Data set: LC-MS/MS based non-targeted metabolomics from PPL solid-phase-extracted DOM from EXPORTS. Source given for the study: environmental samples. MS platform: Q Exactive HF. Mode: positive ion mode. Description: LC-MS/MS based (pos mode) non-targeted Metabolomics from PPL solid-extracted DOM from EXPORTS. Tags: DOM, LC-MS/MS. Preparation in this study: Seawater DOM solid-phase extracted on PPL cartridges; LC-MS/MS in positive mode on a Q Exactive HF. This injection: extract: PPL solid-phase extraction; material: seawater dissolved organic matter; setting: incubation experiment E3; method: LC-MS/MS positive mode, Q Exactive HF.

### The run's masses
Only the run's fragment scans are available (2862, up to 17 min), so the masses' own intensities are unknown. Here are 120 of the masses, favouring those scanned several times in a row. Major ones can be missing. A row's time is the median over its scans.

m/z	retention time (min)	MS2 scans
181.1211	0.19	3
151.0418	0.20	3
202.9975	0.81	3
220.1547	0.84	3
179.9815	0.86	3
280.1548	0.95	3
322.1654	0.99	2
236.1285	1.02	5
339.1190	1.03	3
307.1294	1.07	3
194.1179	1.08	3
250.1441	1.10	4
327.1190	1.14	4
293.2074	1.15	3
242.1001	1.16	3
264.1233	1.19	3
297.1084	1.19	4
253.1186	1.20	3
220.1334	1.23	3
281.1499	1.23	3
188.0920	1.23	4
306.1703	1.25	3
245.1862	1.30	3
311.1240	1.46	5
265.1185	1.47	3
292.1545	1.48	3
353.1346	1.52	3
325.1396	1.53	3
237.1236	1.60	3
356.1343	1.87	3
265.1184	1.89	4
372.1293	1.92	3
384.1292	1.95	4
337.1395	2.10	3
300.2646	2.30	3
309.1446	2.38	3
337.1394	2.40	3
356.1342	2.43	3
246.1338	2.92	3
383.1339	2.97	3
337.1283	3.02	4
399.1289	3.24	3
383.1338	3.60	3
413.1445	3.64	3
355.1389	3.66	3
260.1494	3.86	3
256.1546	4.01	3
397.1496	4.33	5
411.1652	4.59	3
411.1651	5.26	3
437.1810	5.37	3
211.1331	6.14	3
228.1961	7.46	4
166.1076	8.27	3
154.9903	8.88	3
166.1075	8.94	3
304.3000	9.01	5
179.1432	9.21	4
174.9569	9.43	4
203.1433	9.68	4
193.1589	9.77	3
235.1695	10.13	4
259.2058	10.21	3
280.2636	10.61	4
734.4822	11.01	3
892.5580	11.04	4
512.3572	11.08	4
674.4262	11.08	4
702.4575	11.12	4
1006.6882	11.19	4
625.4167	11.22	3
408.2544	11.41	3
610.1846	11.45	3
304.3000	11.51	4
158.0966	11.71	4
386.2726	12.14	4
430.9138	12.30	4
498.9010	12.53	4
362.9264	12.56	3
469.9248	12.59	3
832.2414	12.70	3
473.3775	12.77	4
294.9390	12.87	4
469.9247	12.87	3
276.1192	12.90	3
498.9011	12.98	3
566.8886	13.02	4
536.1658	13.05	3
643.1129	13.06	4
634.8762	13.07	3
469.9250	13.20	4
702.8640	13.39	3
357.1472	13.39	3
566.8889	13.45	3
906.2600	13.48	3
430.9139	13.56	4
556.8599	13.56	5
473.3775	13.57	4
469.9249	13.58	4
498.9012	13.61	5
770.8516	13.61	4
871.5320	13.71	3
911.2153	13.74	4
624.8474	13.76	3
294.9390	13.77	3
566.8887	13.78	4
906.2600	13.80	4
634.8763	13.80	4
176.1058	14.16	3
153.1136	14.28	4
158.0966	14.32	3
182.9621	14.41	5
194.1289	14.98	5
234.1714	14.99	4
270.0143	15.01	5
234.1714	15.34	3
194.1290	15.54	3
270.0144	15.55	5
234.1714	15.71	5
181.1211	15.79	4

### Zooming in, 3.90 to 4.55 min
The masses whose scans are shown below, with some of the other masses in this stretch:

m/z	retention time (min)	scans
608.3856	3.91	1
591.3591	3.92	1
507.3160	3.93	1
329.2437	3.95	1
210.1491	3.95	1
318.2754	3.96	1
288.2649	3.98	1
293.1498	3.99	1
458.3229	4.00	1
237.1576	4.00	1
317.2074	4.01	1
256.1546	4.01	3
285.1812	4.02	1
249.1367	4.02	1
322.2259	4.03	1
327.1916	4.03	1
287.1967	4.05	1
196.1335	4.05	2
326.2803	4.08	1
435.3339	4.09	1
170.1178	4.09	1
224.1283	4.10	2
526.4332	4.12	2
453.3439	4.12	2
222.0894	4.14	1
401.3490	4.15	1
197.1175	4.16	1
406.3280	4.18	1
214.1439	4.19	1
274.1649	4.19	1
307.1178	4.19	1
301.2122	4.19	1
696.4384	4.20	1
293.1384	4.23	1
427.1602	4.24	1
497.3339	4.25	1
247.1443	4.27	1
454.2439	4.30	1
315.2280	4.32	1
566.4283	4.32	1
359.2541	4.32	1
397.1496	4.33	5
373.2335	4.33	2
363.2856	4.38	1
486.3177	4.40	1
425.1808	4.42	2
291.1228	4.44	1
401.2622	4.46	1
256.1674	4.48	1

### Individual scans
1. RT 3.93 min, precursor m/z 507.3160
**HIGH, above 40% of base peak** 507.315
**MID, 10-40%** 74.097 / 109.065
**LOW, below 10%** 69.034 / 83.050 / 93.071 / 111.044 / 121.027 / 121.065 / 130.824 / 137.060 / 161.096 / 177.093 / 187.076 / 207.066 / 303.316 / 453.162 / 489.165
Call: Ion C24H44N4NaO6+, likely [M+Na]+ of C24H44N4O6; structure open. Another ion of the same compound would help confirm this.
Assigned peaks: 507.315 precursor; 187.076 C12H11O2+; 161.096 C11H13O+; 137.060 C8H9O2+; 121.065 C8H9O+; 111.044 C6H7O2+; 109.065 C7H9O+; 93.071 C7H9+; 83.050 C5H7O+; 74.097 C4H12N+; 69.034 C4H5O+

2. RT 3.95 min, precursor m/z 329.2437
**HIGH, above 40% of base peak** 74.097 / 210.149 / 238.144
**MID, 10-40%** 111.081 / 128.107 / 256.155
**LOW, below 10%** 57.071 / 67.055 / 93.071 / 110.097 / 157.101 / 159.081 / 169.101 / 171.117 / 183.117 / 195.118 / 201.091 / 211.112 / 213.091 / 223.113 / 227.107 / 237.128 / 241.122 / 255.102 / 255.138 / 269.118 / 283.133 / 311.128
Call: Fragments with one fitting formula: 128.107 C7H14NO+, 111.081 C7H11O+, 110.097 C7H12N+, 93.071 C7H9+, 74.097 C4H12N+, 67.055 C5H7+. Ranked ion formulas (unconfirmed): C17H33N2O4+ 0.47.

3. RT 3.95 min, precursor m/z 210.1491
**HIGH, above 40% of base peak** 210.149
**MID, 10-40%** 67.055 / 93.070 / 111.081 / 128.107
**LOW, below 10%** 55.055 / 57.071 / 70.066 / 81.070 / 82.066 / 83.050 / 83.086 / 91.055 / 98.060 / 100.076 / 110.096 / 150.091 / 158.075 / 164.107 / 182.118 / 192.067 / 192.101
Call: Ion formula C12H20NO2+; adduct and structure open.
Assigned peaks: 210.149 precursor; 182.118 C10H16NO2+ (loss of C2H4); 164.107 C10H14NO+ (loss of C2H6O); 150.091 C9H12NO+ (loss of C3H8O); 128.107 C7H14NO+ (loss of C5H6O); 111.081 C7H11O+ (loss of C5H9NO); 110.096 C7H12N+; 100.076 C5H10NO+; 98.060 C5H8NO+; 93.070 C7H9+; 91.055 C7H7+; 83.086 C6H11+; 83.050 C5H7O+; 82.066 C5H8N+; 81.070 C6H9+; 70.066 C4H8N+; 67.055 C5H7+; 57.071 C4H9+; 55.055 C4H7+

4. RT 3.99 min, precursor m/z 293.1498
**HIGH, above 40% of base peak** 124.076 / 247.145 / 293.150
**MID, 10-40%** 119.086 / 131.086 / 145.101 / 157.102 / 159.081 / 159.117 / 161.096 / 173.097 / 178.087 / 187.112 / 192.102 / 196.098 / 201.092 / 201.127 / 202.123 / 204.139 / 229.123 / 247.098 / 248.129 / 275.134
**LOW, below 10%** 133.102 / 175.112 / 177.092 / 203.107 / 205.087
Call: Ion formula probably C15H21N2O4+.
Structure candidates for C15H20N2O4 [M+H]+, most likely first: 0.37 Epiderstatin, CC1CC(C)C(O)=NC1=CC(=O)CC1CC(=O)N=C(O)C1; 0.63 none of these
Assigned peaks: 293.150 precursor; 248.129 C14H18NO3+ (loss of CH3NO); 247.145 C14H19N2O2+ (loss of CH2O2); 247.098 C14H15O4+ (loss of CH6N2); 205.087 C12H13O3+ (loss of C3H8N2O); 204.139 C13H18NO+ (loss of C2H3NO3); 203.107 C13H15O2+ (loss of C2H6N2O2); 202.123 C13H16NO+ (loss of C2H5NO3); 201.127 C14H17O+ (loss of CH4N2O3); 201.092 C13H13O2+ (loss of C2H8N2O2); 196.098 C10H14NO3+ (loss of C5H7NO); 192.102 C11H14NO2+; 187.112 C13H15O+; 178.087 C10H12NO2+; 177.092 C11H13O2+; 175.112 C12H15O+; 173.097 C12H13O+; 161.096 C11H13O+; 159.117 C12H15+; 159.081 C11H11O+; 157.102 C12H13+; 145.101 C11H13+; 133.102 C10H13+; 131.086 C10H11+; 124.076 C7H10NO+; 119.086 C9H11+

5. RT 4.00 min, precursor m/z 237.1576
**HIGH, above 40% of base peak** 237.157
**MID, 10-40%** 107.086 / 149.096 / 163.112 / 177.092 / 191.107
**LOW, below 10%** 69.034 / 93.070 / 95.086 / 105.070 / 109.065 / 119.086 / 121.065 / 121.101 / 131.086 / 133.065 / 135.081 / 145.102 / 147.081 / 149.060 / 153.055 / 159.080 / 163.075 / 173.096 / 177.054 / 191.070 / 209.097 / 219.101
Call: Ion C11H22N2NaO2+, likely [M+Na]+ of C11H22N2O2; structure open. Another ion of the same compound would help confirm this.
Assigned peaks: 237.157 precursor; 163.112 C11H15O+; 149.096 C10H13O+; 145.102 C11H13+; 135.081 C9H11O+; 131.086 C10H11+; 121.101 C9H13+; 121.065 C8H9O+; 119.086 C9H11+; 109.065 C7H9O+; 107.086 C8H11+; 105.070 C8H9+; 95.086 C7H11+; 93.070 C7H9+; 69.034 C4H5O+

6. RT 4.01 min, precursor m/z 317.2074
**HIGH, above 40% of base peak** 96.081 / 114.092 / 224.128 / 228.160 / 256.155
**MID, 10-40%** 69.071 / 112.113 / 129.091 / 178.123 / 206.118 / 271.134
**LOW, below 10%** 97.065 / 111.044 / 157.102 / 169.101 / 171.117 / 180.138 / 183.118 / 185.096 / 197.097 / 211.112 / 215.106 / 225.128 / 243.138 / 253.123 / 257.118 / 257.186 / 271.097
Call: Ranked ion formulas (unconfirmed): C15H29N2O5+ 0.59. If right, neutral C15H28N2O5, [M+H]+. Under C15H29N2O5+: assigned ions: 256.155 C13H22NO4+, 228.160 C12H22NO3+, 224.128 C12H18NO3+, 206.118 C12H16NO2+, 185.096 C13H13O+, 183.118 C14H15+, 180.138 C11H18NO+, 171.117 C13H15+, 169.101 C13H13+, 157.102 C12H13+, 129.091 C7H13O2+, 114.092 C6H12NO+, 112.113 C7H14N+, 111.044 C6H7O2+, 97.065 C6H9O+, 96.081 C6H10N+, 69.071 C5H9+.

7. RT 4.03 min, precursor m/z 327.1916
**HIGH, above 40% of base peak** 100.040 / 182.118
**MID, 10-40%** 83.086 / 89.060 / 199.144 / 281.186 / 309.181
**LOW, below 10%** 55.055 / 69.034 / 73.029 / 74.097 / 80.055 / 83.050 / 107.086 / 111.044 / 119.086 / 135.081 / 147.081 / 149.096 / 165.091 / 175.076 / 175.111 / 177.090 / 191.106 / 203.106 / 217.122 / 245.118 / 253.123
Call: Ion formula C16H27N2O5+; adduct and structure open.
Assigned peaks: 309.181 C16H25N2O4+ (loss of H2O); 245.118 C15H17O3+; 217.122 C14H17O2+; 199.144 C10H19N2O2+; 182.118 C10H16NO2+; 175.076 C11H11O2+; 165.091 C10H13O2+; 149.096 C10H13O+; 147.081 C10H11O+; 135.081 C9H11O+; 119.086 C9H11+; 111.044 C6H7O2+; 107.086 C8H11+; 100.040 C4H6NO2+; 89.060 C4H9O2+; 83.086 C6H11+; 83.050 C5H7O+; 74.097 C4H12N+; 73.029 C3H5O2+; 69.034 C4H5O+; 55.055 C4H7+

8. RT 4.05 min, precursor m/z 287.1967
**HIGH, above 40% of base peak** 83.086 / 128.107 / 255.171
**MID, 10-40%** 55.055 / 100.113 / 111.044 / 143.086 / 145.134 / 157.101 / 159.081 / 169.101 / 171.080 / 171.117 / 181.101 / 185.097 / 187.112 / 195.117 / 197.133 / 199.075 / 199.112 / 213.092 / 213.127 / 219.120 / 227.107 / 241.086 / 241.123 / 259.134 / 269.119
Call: Ion C14H27N2O4+, likely [M+H]+ of C14H26N2O4; structure open.
Assigned peaks: 255.171 C13H23N2O3+ (loss of CH4O); 187.112 C13H15O+; 171.117 C13H15+; 169.101 C13H13+; 159.081 C11H11O+; 157.101 C12H13+; 145.134 C7H17N2O+; 143.086 C11H11+; 128.107 C7H14NO+; 111.044 C6H7O2+; 100.113 C6H14N+; 83.086 C6H11+; 55.055 C4H7+

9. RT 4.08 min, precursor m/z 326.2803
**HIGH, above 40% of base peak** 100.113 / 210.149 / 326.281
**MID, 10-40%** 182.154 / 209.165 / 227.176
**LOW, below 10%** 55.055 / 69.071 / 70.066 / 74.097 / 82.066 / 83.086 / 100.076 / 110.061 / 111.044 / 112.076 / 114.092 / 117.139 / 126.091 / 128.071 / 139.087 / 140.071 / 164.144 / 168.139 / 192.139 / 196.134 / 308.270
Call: Ion formula C18H36N3O2+; adduct and structure open.
Assigned peaks: 326.281 precursor; 227.176 C12H23N2O2+ (loss of C6H13N); 210.149 C12H20NO2+; 209.165 C12H21N2O+; 182.154 C11H20NO+; 128.071 C6H10NO2+; 111.044 C6H7O2+; 100.113 C6H14N+; 83.086 C6H11+; 55.055 C4H7+

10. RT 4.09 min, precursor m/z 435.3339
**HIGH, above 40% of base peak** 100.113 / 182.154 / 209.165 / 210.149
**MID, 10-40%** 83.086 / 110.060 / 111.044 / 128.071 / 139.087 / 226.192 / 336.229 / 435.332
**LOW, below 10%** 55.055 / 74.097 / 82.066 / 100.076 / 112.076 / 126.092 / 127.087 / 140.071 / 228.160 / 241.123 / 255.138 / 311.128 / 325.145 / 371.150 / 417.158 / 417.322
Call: Ion C24H43N4O3+, likely [M+H]+ of C24H42N4O3; structure open.
Assigned peaks: 435.332 precursor; 336.229 C18H30N3O3+ (loss of C6H13N); 228.160 C12H22NO3+; 226.192 C12H24N3O+; 210.149 C12H20NO2+; 209.165 C12H21N2O+; 182.154 C11H20NO+; 140.071 C7H10NO2+; 139.087 C7H11N2O+; 128.071 C6H10NO2+; 127.087 C6H11N2O+; 126.092 C7H12NO+; 112.076 C6H10NO+; 111.044 C6H7O2+; 110.060 C6H8NO+; 100.113 C6H14N+; 100.076 C5H10NO+; 83.086 C6H11+; 82.066 C5H8N+; 74.097 C4H12N+; 55.055 C4H7+

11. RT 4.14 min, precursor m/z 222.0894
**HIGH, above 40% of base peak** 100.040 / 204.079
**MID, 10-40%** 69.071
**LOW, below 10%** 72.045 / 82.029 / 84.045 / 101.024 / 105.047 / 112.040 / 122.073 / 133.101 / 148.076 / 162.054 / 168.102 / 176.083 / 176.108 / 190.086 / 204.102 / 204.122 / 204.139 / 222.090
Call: Ion C9H17ClNO3+, likely [M+H]+ of C9H16ClNO3; structure open.
Structure candidates for C9H16ClNO3 [M+H]+, most likely first: 0.21 O=C(O)CCC(=O)NCCCCCCl (in silico); 0.79 none of these
Assigned peaks: 222.090 precursor; 204.079 C9H15ClNO2+ (loss of H2O); 122.073 C5H13ClN+; 112.040 C5H6NO2+; 101.024 C4H5O3+; 100.040 C4H6NO2+; 72.045 C3H6NO+; 69.071 C5H9+

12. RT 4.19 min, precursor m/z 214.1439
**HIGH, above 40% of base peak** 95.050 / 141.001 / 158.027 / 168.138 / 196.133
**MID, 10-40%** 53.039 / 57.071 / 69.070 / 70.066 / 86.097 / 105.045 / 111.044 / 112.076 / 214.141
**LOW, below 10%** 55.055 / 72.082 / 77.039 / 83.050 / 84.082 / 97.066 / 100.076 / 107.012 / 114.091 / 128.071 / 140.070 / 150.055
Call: Ion formula C11H20NO3+; adduct and structure open.
Assigned peaks: 196.133 C11H18NO2+ (loss of H2O); 168.138 C10H18NO+ (loss of CH2O2); 140.070 C7H10NO2+ (loss of C4H10O); 128.071 C6H10NO2+ (loss of C5H10O); 114.091 C6H12NO+; 112.076 C6H10NO+; 111.044 C6H7O2+; 100.076 C5H10NO+; 97.066 C6H9O+; 95.050 C6H7O+; 86.097 C5H12N+; 83.050 C5H7O+; 77.039 C6H5+; 72.082 C4H10N+; 70.066 C4H8N+; 69.070 C5H9+; 57.071 C4H9+; 53.039 C4H5+

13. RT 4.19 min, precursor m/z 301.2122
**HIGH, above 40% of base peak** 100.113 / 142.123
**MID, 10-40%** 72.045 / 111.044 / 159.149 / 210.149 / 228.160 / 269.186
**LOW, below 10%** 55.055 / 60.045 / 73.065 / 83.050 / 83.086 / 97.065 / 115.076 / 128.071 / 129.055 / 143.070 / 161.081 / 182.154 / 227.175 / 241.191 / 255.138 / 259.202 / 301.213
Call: Ion C15H29N2O4+, likely [M+H]+ of C15H28N2O4; structure open.
Structure candidates for C15H28N2O4 [M+H]+, most likely first: 0.06 CC(=O)NCCCCCCNC(=O)CCCCCC(=O)O (in silico); 0.06 COC(=O)CCCCC(=O)NCCCCCCNC(C)=O (in silico); 0.88 none of these
Assigned peaks: 301.213 precursor; 269.186 C14H25N2O3+ (loss of CH4O); 228.160 C12H22NO3+ (loss of C3H7NO); 210.149 C12H20NO2+ (loss of C3H9NO2); 182.154 C11H20NO+; 159.149 C8H19N2O+; 142.123 C8H16NO+; 115.076 C6H11O2+; 111.044 C6H7O2+; 100.113 C6H14N+; 83.086 C6H11+; 72.045 C3H6NO+; 60.045 C2H6NO+; 55.055 C4H7+

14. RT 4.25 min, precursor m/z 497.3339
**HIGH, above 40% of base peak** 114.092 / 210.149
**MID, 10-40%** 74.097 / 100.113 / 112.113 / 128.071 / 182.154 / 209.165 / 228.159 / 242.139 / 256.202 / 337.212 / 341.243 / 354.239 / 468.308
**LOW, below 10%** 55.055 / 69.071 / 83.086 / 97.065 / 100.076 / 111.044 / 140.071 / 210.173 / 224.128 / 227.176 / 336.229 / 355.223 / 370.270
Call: Fragments with one fitting formula: 128.071 C6H10NO2+, 114.092 C6H12NO+, 112.113 C7H14N+, 111.044 C6H7O2+, 100.113 C6H14N+, 74.097 C4H12N+. Ranked ion formulas (unconfirmed): C25H45N4O6+ 0.15.

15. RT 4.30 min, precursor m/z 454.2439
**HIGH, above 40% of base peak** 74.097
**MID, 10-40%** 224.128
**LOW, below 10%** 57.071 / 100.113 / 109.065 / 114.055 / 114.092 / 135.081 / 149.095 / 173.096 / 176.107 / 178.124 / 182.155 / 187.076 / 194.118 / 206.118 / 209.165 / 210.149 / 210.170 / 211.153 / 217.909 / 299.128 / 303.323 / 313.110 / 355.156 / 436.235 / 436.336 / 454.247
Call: Formula only (level 4): ion C23H36NO8+; adduct uncertain.
Assigned peaks: 454.247 precursor; 224.128 C12H18NO3+; 206.118 C12H16NO2+; 100.113 C6H14N+; 74.097 C4H12N+; 57.071 C4H9+

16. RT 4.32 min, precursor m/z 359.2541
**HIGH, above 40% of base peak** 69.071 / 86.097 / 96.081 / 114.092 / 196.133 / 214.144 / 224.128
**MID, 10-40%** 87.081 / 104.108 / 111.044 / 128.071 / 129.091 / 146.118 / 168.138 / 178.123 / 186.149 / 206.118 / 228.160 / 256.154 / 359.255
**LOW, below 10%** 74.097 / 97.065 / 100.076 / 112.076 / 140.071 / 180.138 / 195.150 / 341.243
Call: Ion C18H35N2O5+, likely [M+H]+ of C18H34N2O5; structure open. Class: Fatty Acyls.
Assigned peaks: 359.255 precursor; 256.154 C13H22NO4+; 228.160 C12H22NO3+; 214.144 C11H20NO3+; 196.133 C11H18NO2+; 195.150 C11H19N2O+; 186.149 C10H20NO2+; 180.138 C11H18NO+; 178.123 C11H16NO+; 168.138 C10H18NO+; 146.118 C7H16NO2+; 140.071 C7H10NO2+; 129.091 C7H13O2+; 128.071 C6H10NO2+; 114.092 C6H12NO+; 112.076 C6H10NO+; 111.044 C6H7O2+; 104.108 C5H14NO+; 100.076 C5H10NO+; 97.065 C6H9O+; 96.081 C6H10N+; 87.081 C5H11O+; 86.097 C5H12N+; 74.097 C4H12N+; 69.071 C5H9+

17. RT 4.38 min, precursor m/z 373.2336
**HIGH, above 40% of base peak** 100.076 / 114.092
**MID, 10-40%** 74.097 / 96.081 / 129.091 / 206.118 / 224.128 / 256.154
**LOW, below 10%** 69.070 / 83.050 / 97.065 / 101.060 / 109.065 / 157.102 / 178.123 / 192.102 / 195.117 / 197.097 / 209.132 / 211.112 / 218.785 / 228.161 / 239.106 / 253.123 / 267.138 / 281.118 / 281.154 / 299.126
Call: Ion formula probably C18H33N2O6+.
Assigned peaks: 256.154 C13H22NO4+; 228.161 C12H22NO3+; 224.128 C12H18NO3+; 211.112 C15H15O+; 192.102 C11H14NO2+; 178.123 C11H16NO+; 157.102 C12H13+; 129.091 C7H13O2+; 114.092 C6H12NO+; 109.065 C7H9O+; 101.060 C5H9O2+; 100.076 C5H10NO+; 97.065 C6H9O+; 96.081 C6H10N+; 83.050 C5H7O+; 74.097 C4H12N+; 69.070 C5H9+

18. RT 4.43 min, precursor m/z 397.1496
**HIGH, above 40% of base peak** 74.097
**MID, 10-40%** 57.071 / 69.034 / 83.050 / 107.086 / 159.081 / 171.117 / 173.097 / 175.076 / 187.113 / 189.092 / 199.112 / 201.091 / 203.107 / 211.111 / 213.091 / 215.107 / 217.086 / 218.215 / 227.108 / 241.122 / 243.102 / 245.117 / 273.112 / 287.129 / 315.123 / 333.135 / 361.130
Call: Ion formula probably C19H25O9+.
Structure candidates for C19H24O9 [M+H]+, most likely first: 0.18 CC1=CC2OC3C(OC(=O)CCC(=O)O)CC(C)(C34CO4)C2(CO)C(O)C1=O; 0.12 Hirsutolide, CC(=O)OCC1=C2C(=CC3(C)CCC(O)(O3)C(C)(O)CC2OC(C)=O)OC1=O; 0.04 CC(=O)OC1C(=O)C(C)=CC2OC3C(O)C(OC(C)=O)C(C)(C34CO4)C21CO; 0.66 none of these
Assigned peaks: 361.130 C19H21O7+ (loss of 2 H2O); 333.135 C18H21O6+ (loss of CH2O2 + H2O); 315.123 C18H19O5+; 287.129 C17H19O4+; 245.117 C15H17O3+; 243.102 C15H15O3+; 227.108 C15H15O2+; 217.086 C13H13O3+; 215.107 C14H15O2+; 213.091 C14H13O2+; 203.107 C13H15O2+; 201.091 C13H13O2+; 199.112 C14H15O+; 189.092 C12H13O2+; 187.113 C13H15O+; 175.076 C11H11O2+; 173.097 C12H13O+; 171.117 C13H15+; 159.081 C11H11O+; 107.086 C8H11+; 83.050 C5H7O+; 69.034 C4H5O+; 57.071 C4H9+

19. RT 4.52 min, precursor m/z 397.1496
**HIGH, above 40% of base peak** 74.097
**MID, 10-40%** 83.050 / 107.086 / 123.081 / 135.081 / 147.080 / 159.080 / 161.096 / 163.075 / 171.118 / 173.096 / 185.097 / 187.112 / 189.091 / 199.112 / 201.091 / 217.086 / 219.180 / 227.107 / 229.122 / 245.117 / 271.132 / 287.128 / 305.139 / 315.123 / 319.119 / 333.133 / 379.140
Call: Ion C19H25O9+, likely [M+H]+ of C19H24O9; structure open.
Assigned peaks: 379.140 C19H23O8+ (loss of H2O); 333.133 C18H21O6+ (loss of CH2O2 + H2O); 319.119 C17H19O6+ (loss of C2H6O3); 305.139 C17H21O5+ (loss of C2H4O4); 245.117 C15H17O3+; 227.107 C15H15O2+; 217.086 C13H13O3+; 201.091 C13H13O2+; 199.112 C14H15O+; 189.091 C12H13O2+; 187.112 C13H15O+; 185.097 C13H13O+; 173.096 C12H13O+; 171.118 C13H15+; 163.075 C10H11O2+; 161.096 C11H13O+; 159.080 C11H11O+; 147.080 C10H11O+; 135.081 C9H11O+; 123.081 C8H11O+; 107.086 C8H11+; 83.050 C5H7O+

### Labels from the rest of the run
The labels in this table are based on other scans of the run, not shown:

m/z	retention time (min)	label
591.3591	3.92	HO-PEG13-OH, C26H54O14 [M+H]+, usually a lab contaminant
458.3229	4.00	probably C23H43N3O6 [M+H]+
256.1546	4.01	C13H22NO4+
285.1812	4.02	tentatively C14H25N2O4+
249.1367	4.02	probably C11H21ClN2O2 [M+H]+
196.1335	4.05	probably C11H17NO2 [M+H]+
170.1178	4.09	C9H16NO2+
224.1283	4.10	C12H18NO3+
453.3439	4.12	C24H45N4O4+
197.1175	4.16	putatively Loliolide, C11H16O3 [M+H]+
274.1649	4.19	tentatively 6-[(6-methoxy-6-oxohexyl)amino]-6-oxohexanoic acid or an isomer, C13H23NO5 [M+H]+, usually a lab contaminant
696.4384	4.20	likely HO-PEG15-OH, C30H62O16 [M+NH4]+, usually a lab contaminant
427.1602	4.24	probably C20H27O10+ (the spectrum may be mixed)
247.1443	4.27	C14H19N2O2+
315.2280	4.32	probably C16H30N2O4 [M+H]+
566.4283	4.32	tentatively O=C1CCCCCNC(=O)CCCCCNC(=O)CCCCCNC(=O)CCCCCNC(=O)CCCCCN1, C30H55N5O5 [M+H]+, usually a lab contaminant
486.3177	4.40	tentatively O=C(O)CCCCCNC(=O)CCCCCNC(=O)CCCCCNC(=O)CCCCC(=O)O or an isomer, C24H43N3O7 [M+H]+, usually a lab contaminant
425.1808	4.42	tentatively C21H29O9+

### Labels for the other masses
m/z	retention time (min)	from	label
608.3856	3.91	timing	probably [M+NH4]+ of the molecule that gives 591.3591 (HO-PEG13-OH), usually a lab contaminant
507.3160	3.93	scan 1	probably C24H44N4O6 [M+Na]+
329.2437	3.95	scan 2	unassigned
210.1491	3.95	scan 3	C12H20NO2+
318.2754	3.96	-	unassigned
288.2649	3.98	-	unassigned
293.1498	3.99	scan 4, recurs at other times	tentatively C15H21N2O4+ (perhaps background, or a peak's tail)
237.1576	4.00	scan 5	probably C11H22N2O2 [M+Na]+
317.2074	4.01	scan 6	unassigned
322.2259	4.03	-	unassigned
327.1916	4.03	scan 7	C16H27N2O5+
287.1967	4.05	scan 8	probably C14H26N2O4 [M+H]+
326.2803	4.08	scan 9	C18H36N3O2+
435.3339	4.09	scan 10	probably C24H42N4O3 [M+H]+
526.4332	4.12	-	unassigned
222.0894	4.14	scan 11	probably C9H16ClNO3 [M+H]+
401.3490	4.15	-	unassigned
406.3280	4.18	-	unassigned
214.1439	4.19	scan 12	C11H20NO3+
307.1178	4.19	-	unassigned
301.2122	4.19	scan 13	probably C15H28N2O4 [M+H]+
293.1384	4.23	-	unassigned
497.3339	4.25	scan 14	unassigned
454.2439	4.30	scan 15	C23H36NO8+
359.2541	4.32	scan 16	probably C18H34N2O5 [M+H]+
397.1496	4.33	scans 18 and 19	probably C19H24O9 [M+H]+
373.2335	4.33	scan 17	tentatively C18H33N2O6+
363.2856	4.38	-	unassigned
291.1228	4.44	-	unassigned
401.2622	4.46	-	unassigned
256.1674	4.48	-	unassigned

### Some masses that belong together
- At 3.92 min, 2 masses probably come from one molecule, HO-PEG13-OH (C26H54O14), usually a lab contaminant: 591.3591 [M+H]+ and 608.3856 [M+NH4]+.